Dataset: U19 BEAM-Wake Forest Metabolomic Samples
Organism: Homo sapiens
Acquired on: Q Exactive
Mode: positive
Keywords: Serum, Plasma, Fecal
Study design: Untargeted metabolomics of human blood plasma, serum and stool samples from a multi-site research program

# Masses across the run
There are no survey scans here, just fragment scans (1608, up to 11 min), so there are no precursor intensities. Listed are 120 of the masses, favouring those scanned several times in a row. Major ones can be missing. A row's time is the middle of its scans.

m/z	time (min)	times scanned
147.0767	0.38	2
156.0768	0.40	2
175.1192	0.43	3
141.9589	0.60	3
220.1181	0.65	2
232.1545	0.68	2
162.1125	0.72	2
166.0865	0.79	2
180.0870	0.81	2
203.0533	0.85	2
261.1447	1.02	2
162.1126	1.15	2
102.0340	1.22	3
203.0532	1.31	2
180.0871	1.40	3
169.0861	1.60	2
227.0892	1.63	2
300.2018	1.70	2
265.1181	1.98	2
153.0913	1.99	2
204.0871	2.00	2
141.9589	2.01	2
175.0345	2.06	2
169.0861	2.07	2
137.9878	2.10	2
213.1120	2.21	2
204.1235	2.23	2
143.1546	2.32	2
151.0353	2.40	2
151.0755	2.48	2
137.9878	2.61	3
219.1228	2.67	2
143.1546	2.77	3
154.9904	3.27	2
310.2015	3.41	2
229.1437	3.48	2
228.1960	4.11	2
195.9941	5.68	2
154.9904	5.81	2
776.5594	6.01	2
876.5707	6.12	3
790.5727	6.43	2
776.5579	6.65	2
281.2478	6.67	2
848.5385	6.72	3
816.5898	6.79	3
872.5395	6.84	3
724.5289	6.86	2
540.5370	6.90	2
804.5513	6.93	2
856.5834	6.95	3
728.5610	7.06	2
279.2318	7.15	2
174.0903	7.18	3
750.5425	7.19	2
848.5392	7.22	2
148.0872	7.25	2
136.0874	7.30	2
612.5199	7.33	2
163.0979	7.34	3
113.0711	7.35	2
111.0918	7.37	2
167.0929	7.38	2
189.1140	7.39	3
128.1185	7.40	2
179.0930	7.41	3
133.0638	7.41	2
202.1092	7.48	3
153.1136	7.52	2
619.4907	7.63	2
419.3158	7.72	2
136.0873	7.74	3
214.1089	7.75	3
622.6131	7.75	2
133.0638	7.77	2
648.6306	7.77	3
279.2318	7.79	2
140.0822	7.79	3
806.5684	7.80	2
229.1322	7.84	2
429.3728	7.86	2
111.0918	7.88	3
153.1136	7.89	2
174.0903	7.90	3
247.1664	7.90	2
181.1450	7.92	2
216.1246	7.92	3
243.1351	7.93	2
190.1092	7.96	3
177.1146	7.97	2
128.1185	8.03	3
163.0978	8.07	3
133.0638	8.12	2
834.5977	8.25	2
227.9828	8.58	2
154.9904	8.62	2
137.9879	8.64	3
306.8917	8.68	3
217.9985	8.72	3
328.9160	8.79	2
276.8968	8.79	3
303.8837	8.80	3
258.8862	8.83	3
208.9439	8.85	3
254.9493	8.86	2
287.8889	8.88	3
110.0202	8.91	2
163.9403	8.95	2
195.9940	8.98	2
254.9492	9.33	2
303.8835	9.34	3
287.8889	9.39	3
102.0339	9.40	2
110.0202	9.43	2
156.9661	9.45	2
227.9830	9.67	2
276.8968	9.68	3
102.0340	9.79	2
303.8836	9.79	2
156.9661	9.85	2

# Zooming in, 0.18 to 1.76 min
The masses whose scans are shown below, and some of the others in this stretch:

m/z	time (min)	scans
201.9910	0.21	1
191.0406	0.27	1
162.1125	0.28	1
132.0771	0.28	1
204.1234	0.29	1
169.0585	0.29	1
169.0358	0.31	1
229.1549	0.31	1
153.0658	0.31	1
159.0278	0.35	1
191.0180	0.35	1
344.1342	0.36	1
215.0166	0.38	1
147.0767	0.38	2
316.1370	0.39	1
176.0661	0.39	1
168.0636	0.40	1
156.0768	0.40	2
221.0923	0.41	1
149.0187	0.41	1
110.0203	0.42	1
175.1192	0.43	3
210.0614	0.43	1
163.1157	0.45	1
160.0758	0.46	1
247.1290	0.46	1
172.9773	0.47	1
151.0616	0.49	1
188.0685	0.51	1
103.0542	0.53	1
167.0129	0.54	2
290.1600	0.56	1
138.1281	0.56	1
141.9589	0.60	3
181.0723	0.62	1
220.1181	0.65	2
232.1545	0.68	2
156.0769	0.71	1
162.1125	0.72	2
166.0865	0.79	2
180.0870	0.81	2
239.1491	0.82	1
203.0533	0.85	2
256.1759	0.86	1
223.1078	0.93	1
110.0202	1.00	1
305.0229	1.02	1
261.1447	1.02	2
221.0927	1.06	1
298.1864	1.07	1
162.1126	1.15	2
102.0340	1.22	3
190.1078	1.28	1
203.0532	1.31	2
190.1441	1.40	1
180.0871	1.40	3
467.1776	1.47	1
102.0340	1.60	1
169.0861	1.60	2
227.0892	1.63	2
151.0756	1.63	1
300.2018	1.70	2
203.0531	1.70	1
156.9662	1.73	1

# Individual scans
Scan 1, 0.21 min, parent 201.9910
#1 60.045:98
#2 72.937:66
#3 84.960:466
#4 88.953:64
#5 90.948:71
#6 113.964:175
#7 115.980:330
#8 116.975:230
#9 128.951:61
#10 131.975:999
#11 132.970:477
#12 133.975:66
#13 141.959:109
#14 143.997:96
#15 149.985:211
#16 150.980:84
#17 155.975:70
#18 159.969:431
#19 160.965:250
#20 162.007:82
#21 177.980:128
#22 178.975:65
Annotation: Likely inorganic or metal-containing ion.

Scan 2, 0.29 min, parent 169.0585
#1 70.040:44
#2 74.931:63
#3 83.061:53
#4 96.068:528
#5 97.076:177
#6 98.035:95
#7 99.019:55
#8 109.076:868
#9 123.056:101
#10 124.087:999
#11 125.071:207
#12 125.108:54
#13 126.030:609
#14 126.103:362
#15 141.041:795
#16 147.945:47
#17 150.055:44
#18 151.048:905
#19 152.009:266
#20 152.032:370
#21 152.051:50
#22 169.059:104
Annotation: Ion formula C5H10N2NaO3+; adduct and structure open.

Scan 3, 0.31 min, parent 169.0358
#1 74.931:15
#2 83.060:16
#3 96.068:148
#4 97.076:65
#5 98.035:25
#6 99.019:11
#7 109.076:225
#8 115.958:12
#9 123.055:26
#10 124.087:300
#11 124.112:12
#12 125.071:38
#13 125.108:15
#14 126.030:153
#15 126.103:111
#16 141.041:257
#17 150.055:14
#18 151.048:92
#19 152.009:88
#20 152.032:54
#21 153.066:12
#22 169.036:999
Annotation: Ion formula C5H5N4O3+; adduct and structure open.

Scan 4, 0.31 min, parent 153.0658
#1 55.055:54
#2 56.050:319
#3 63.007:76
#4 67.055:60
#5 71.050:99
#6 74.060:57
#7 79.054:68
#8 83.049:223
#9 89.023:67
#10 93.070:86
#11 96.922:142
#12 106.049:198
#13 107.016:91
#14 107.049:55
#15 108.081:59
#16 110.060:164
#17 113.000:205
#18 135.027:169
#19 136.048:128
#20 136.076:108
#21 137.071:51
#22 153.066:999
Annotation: Likely formula C7H8N2O2 ([M+H]+, ion C7H9N2O2+).

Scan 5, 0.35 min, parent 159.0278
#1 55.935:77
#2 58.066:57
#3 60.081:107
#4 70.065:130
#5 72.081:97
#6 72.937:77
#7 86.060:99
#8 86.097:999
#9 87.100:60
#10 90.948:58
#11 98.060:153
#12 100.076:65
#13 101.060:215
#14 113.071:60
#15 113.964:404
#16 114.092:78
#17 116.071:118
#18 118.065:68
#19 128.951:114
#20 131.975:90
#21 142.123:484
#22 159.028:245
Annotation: Ion formula probably C5H4N4NaO+. Another ion of the same compound would help confirm this. Some main peaks are unassigned, so the spectrum may be mixed.

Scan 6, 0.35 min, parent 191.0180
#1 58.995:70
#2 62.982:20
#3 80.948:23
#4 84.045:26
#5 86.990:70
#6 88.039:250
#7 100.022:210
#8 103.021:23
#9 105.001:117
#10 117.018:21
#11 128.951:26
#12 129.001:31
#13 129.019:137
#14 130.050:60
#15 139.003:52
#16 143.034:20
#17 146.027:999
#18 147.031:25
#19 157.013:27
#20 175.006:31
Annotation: Ion formula probably C5H4N4NaO3+. Another ion of the same compound would help confirm this. Some main peaks are unassigned, so the spectrum may be mixed.

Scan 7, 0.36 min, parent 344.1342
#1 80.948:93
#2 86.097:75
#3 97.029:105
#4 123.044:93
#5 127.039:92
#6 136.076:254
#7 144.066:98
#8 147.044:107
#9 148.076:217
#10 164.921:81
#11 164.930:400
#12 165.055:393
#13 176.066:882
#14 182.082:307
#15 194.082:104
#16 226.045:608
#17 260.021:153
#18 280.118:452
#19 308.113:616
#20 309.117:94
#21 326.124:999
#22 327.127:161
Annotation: Likely N-Fructosyl tyrosine, O=C(O)C(Cc1ccc(O)cc1)NCC1(O)OC(CO)C(O)C1O or a close isomer (C15H21NO8, [M+H]+). Likely class: Carboxylic acids and derivatives.
Possible structures for C15H21NO8 [M+H]+ (probability):
  N-Fructosyl tyrosine, O=C(O)C(Cc1ccc(O)cc1)NCC1(O)OC(CO)C(O)C1O, p=0.25
  N-(1-deoxy-fructopyranos-1-yl)-tyrosine betaine, O=C(O)C(Cc1ccc(O)cc1)NCC1(O)OCC(O)C(O)C1O, p=0.17
  O=C(O)C(Cc1ccc(O)cc1)NCC(=O)C(O)C(O)C(O)CO, p=0.03
  something else, p=0.55
Peak formulas, by exact mass:
  86.097 C5H12N+
  97.029 C5H5O2+
  123.044 C7H7O2+
  127.039 C6H7O3+
  136.076 C8H10NO+
  144.066 C6H10NO3+
  147.044 C9H7O2+ loss of C6H15NO6
  148.076 C9H10NO+ loss of C6H12O7
  165.055 C9H9O3+ loss of C6H13NO5
  182.082 C9H12NO3+ loss of C6H10O5
  194.082 C10H12NO3+ loss of C5H10O5
  280.118 C14H18NO5+ loss of CH2O2 + H2O
  308.113 C15H18NO6+ loss of 2 H2O
  326.124 C15H20NO7+ loss of H2O

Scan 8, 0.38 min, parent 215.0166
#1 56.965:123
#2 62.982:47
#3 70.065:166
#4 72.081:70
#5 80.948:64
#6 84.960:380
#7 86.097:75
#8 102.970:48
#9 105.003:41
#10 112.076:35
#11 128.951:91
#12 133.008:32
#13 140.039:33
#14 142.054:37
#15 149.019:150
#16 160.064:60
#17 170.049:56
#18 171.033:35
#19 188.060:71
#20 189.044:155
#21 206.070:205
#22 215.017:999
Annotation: No annotation.

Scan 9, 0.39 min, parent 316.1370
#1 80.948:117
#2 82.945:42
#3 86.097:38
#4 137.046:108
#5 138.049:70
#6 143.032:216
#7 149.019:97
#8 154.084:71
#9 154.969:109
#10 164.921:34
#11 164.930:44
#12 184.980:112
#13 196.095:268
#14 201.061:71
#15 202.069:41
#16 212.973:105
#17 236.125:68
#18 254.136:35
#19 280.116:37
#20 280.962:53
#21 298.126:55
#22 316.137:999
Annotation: Likely CC(C)CC(NC(C=O)C(O)C(O)C(O)CO)C(=O)O or a close isomer (C12H23NO7, [M+Na]+).

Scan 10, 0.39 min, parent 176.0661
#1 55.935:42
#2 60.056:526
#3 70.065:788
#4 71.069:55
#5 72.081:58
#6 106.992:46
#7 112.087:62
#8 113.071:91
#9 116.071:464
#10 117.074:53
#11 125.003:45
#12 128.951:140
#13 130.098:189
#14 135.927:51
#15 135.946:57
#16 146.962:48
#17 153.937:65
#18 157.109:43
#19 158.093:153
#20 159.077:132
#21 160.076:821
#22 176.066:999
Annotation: Small ions: 113.071 C5H9N2O+.

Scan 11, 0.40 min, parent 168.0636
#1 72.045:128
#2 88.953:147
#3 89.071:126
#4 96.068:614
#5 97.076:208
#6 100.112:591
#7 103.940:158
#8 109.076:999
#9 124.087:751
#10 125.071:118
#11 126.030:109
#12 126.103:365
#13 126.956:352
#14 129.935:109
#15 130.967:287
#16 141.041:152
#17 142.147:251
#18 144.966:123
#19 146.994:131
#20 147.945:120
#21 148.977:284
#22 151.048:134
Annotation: Ion formula probably C6H11NNaO3+. Another ion of the same compound would help confirm this. Some main peaks are unassigned, so the spectrum may be mixed.

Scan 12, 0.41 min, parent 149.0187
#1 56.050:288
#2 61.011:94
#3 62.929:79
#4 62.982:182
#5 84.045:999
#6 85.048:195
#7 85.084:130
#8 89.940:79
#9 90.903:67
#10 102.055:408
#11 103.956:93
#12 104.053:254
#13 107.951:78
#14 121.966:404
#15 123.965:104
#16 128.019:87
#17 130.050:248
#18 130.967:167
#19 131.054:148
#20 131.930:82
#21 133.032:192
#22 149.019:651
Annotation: Not annotated.

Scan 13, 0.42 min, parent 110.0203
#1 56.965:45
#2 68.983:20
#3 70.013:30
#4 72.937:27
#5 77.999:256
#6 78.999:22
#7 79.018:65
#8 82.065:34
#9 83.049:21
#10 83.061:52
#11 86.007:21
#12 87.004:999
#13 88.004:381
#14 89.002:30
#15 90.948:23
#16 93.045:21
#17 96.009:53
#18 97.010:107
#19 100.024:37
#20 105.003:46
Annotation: Likely inorganic or metal-containing ion.

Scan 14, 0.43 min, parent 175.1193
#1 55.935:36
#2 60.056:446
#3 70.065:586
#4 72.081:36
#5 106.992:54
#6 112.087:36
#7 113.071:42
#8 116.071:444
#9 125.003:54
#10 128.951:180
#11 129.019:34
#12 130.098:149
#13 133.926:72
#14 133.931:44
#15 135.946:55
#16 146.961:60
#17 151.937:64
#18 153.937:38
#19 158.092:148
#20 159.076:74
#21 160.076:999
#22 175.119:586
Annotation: Ion formula C6H15N4O2+; adduct and structure open.
Peak formulas, by exact mass:
  70.065 C4H8N+ loss of C2H7N3O2
  113.071 C5H9N2O+ loss of CH6N2O
  116.071 C5H10NO2+ loss of CH5N3
  130.098 C5H12N3O+ loss of CH3NO
  158.092 C6H12N3O2+ loss of NH3
  175.119 precursor

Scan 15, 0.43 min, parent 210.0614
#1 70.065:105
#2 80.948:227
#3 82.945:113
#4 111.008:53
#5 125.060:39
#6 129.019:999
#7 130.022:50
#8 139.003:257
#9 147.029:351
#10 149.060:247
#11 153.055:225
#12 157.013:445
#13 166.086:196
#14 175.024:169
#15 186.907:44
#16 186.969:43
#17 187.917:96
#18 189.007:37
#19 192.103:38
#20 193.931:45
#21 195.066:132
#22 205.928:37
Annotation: [M+NH4]+ of C6H8O7; best candidate, uncertain: Citric acid, O=C(O)CC(O)(CC(=O)O)C(=O)O. A better scan would help confirm this.
Possible structures for C6H8O7 [M+NH4]+ (probability):
  Citric acid, O=C(O)CC(O)(CC(=O)O)C(=O)O, p=0.66
  2-(dioxiran-3-ylmethyl)-2-hydroxybutanedioic acid, O=C(O)CC(O)(CC1OO1)C(=O)O, p=0.08
  something else, p=0.26
Peak formulas, by exact mass:
  111.008 C5H3O3+
  129.019 C5H5O4+
  147.029 C5H7O5+ loss of CH5NO2
  157.013 C6H5O5+ loss of 2 H2O + NH3
  175.024 C6H7O6+ loss of H2O + NH3

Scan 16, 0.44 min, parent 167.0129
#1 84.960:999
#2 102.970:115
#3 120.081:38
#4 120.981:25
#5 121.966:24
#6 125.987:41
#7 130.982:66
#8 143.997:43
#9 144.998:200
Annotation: Likely inorganic or metal-containing ion.

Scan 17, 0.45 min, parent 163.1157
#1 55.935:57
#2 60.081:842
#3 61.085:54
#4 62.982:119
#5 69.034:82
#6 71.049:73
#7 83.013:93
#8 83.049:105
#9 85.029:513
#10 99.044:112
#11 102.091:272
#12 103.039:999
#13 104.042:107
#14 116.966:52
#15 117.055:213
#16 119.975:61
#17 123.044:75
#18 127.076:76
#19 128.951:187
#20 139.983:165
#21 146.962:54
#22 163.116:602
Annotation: Ion formula C7H16NO3+; adduct and structure open. What was isolated is the M+1 isotope of that ion.

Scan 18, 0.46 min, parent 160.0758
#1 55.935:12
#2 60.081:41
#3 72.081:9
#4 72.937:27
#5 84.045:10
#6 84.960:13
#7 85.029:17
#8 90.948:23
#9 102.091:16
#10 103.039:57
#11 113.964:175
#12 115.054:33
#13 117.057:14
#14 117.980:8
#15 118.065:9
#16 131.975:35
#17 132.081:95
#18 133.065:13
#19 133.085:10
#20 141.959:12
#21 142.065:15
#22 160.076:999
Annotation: Likely formula C10H9NO ([M+H]+, ion C10H10NO+).

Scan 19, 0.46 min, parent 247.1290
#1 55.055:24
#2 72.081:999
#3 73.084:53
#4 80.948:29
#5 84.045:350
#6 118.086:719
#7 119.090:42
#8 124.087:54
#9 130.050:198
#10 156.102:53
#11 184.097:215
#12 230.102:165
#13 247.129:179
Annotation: [M+H]+ of C10H18N2O5, probably gamma-glutamylvaline, CC(C)C(NC(=O)CCC(N)C(=O)O)C(=O)O.
Possible structures for C10H18N2O5 [M+H]+ (probability):
  gamma-glutamylvaline, CC(C)C(NC(=O)CCC(N)C(=O)O)C(=O)O, p=0.71
  2-amino-5-[[(1S)-1-carboxybutyl]amino]-5-oxopentanoic acid, CCCC(NC(=O)CCC(N)C(=O)O)C(=O)O, p=0.04
  something else, p=0.25
Peak formulas, by exact mass:
  72.081 C4H10N+ valine immonium
  84.045 C4H6NO+ loss of C6H13NO4
  118.086 C5H12NO2+ loss of C5H7NO3
  130.050 C5H8NO3+ loss of C5H11NO2
  156.102 C8H14NO2+ loss of C2H5NO3
  184.097 C9H14NO3+ loss of CH5NO2
  230.102 C10H16NO5+ loss of NH3
  247.129 precursor

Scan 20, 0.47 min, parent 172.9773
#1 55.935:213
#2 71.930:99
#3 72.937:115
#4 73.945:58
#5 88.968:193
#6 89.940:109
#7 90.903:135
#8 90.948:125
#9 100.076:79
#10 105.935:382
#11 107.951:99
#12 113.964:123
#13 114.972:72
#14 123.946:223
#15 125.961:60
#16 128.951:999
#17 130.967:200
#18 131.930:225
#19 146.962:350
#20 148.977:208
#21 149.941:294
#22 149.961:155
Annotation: Likely inorganic or metal-containing ion.

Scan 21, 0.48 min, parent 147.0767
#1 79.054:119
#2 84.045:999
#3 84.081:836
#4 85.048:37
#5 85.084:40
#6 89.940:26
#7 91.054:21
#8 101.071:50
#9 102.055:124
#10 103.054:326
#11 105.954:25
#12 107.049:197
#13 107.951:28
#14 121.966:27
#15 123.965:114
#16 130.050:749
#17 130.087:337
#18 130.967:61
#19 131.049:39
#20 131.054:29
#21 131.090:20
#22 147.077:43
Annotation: Ion formula probably C5H11N2O3+. A better scan would help confirm this.

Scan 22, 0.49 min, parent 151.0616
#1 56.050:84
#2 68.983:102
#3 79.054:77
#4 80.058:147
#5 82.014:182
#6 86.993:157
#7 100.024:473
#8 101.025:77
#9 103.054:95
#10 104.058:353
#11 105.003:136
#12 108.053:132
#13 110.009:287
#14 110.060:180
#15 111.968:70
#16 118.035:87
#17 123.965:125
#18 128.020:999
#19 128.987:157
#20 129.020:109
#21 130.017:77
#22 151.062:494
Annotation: Ion formula probably C5H12NO2S+. What was isolated is the M+1 isotope of that ion.

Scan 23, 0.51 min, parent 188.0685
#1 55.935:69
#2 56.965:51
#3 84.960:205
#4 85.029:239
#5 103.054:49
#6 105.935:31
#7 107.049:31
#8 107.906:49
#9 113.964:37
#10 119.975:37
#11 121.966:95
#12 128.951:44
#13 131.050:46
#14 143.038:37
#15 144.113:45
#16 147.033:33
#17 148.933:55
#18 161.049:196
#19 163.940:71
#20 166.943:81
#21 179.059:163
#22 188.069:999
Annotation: Ion formula C9H11NNaO2+; adduct and structure open. Another ion of the same compound would help confirm this.

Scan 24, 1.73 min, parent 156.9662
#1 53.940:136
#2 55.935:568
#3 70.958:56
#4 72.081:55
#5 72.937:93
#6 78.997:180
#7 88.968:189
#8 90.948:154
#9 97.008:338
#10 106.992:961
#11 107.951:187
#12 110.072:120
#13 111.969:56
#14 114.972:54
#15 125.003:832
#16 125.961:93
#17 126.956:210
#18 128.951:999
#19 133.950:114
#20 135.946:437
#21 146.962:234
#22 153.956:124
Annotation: Likely inorganic or metal-containing ion.

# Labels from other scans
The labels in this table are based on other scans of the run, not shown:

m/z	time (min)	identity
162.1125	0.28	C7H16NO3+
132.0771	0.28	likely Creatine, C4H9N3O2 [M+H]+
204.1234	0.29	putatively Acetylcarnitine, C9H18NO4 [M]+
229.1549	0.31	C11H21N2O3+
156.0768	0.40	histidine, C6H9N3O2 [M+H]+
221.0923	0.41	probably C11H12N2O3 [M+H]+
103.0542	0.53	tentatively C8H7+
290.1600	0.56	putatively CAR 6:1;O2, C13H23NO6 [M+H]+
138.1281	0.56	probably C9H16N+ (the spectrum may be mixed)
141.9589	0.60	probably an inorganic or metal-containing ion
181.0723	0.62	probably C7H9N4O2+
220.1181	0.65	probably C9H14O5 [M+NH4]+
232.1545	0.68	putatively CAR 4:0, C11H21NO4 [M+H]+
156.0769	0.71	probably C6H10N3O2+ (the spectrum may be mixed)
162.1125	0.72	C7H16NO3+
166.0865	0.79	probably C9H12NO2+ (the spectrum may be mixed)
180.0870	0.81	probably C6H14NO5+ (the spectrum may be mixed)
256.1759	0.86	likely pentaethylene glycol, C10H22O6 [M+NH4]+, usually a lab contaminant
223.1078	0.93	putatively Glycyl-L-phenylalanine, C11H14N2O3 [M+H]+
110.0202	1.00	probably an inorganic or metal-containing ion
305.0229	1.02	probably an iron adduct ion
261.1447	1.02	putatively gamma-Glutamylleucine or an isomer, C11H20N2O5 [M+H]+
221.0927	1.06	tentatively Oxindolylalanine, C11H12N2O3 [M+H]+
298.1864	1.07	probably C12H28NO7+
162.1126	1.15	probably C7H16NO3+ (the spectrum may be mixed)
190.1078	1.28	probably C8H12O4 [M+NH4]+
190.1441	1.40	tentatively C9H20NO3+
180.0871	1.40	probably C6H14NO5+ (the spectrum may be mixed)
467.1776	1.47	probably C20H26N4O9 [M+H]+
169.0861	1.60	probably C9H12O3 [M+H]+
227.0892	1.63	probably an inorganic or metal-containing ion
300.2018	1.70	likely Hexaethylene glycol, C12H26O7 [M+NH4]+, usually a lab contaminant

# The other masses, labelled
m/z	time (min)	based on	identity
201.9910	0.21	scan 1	probably an inorganic or metal-containing ion
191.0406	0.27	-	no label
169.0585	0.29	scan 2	probably C5H10N2NaO3+
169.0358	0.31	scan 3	probably C5H5N4O3+
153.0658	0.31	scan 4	probably C7H8N2O2 [M+H]+
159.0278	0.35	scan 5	tentatively C5H4N4NaO+ (the spectrum may be mixed)
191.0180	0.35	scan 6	tentatively C5H4N4NaO3+ (the spectrum may be mixed)
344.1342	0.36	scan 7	likely N-Fructosyl tyrosine or an isomer, C15H21NO8 [M+H]+
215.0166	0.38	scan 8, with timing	probably [M+Na]+ of the molecule that gives 210.0614 (tentatively Citric acid)
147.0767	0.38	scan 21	tentatively C5H11N2O3+
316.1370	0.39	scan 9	likely CC(C)CC(NC(C=O)C(O)C(O)C(O)CO)C(=O)O or an isomer, C12H23NO7 [M+Na]+
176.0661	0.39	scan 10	no label
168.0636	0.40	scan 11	tentatively C6H11NNaO3+ (the spectrum may be mixed)
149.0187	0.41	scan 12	no label
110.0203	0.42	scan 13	probably an inorganic or metal-containing ion
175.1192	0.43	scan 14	C6H15N4O2+
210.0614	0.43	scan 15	tentatively Citric acid, C6H8O7 [M+NH4]+
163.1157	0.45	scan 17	perhaps an isotope peak of C7H16NO3+
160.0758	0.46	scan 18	probably C10H9NO [M+H]+
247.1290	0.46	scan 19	likely gamma-glutamylvaline, C10H18N2O5 [M+H]+
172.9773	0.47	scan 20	probably an inorganic or metal-containing ion
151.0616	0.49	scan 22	perhaps an isotope peak of C5H12NO2S+
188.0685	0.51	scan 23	probably C9H11NNaO2+
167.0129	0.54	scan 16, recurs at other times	probably an inorganic or metal-containing ion (perhaps background, or a peak's tail)
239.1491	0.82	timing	probably [M+H]+ of the molecule that gives 256.1759 (likely pentaethylene glycol), usually a lab contaminant
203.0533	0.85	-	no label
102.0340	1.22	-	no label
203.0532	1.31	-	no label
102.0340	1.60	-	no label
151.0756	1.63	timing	probably [M+H-H2O]+ of the molecule that gives 169.0861 (C9H12O3)
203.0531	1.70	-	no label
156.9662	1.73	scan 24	probably an inorganic or metal-containing ion

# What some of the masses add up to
- At 0.43 min, 2 masses probably come from one molecule, tentatively Citric acid (C6H8O7): 210.0614 [M+NH4]+ and 215.0166 [M+Na]+.
- At 0.86 min, 2 masses probably come from one molecule, likely pentaethylene glycol (C10H22O6), usually a lab contaminant: 256.1759 [M+NH4]+ and 239.1491 [M+H]+.
- At 1.60 min, 2 masses probably come from one molecule, C9H12O3: 169.0861 [M+H]+ and 151.0756 [M+H-H2O]+.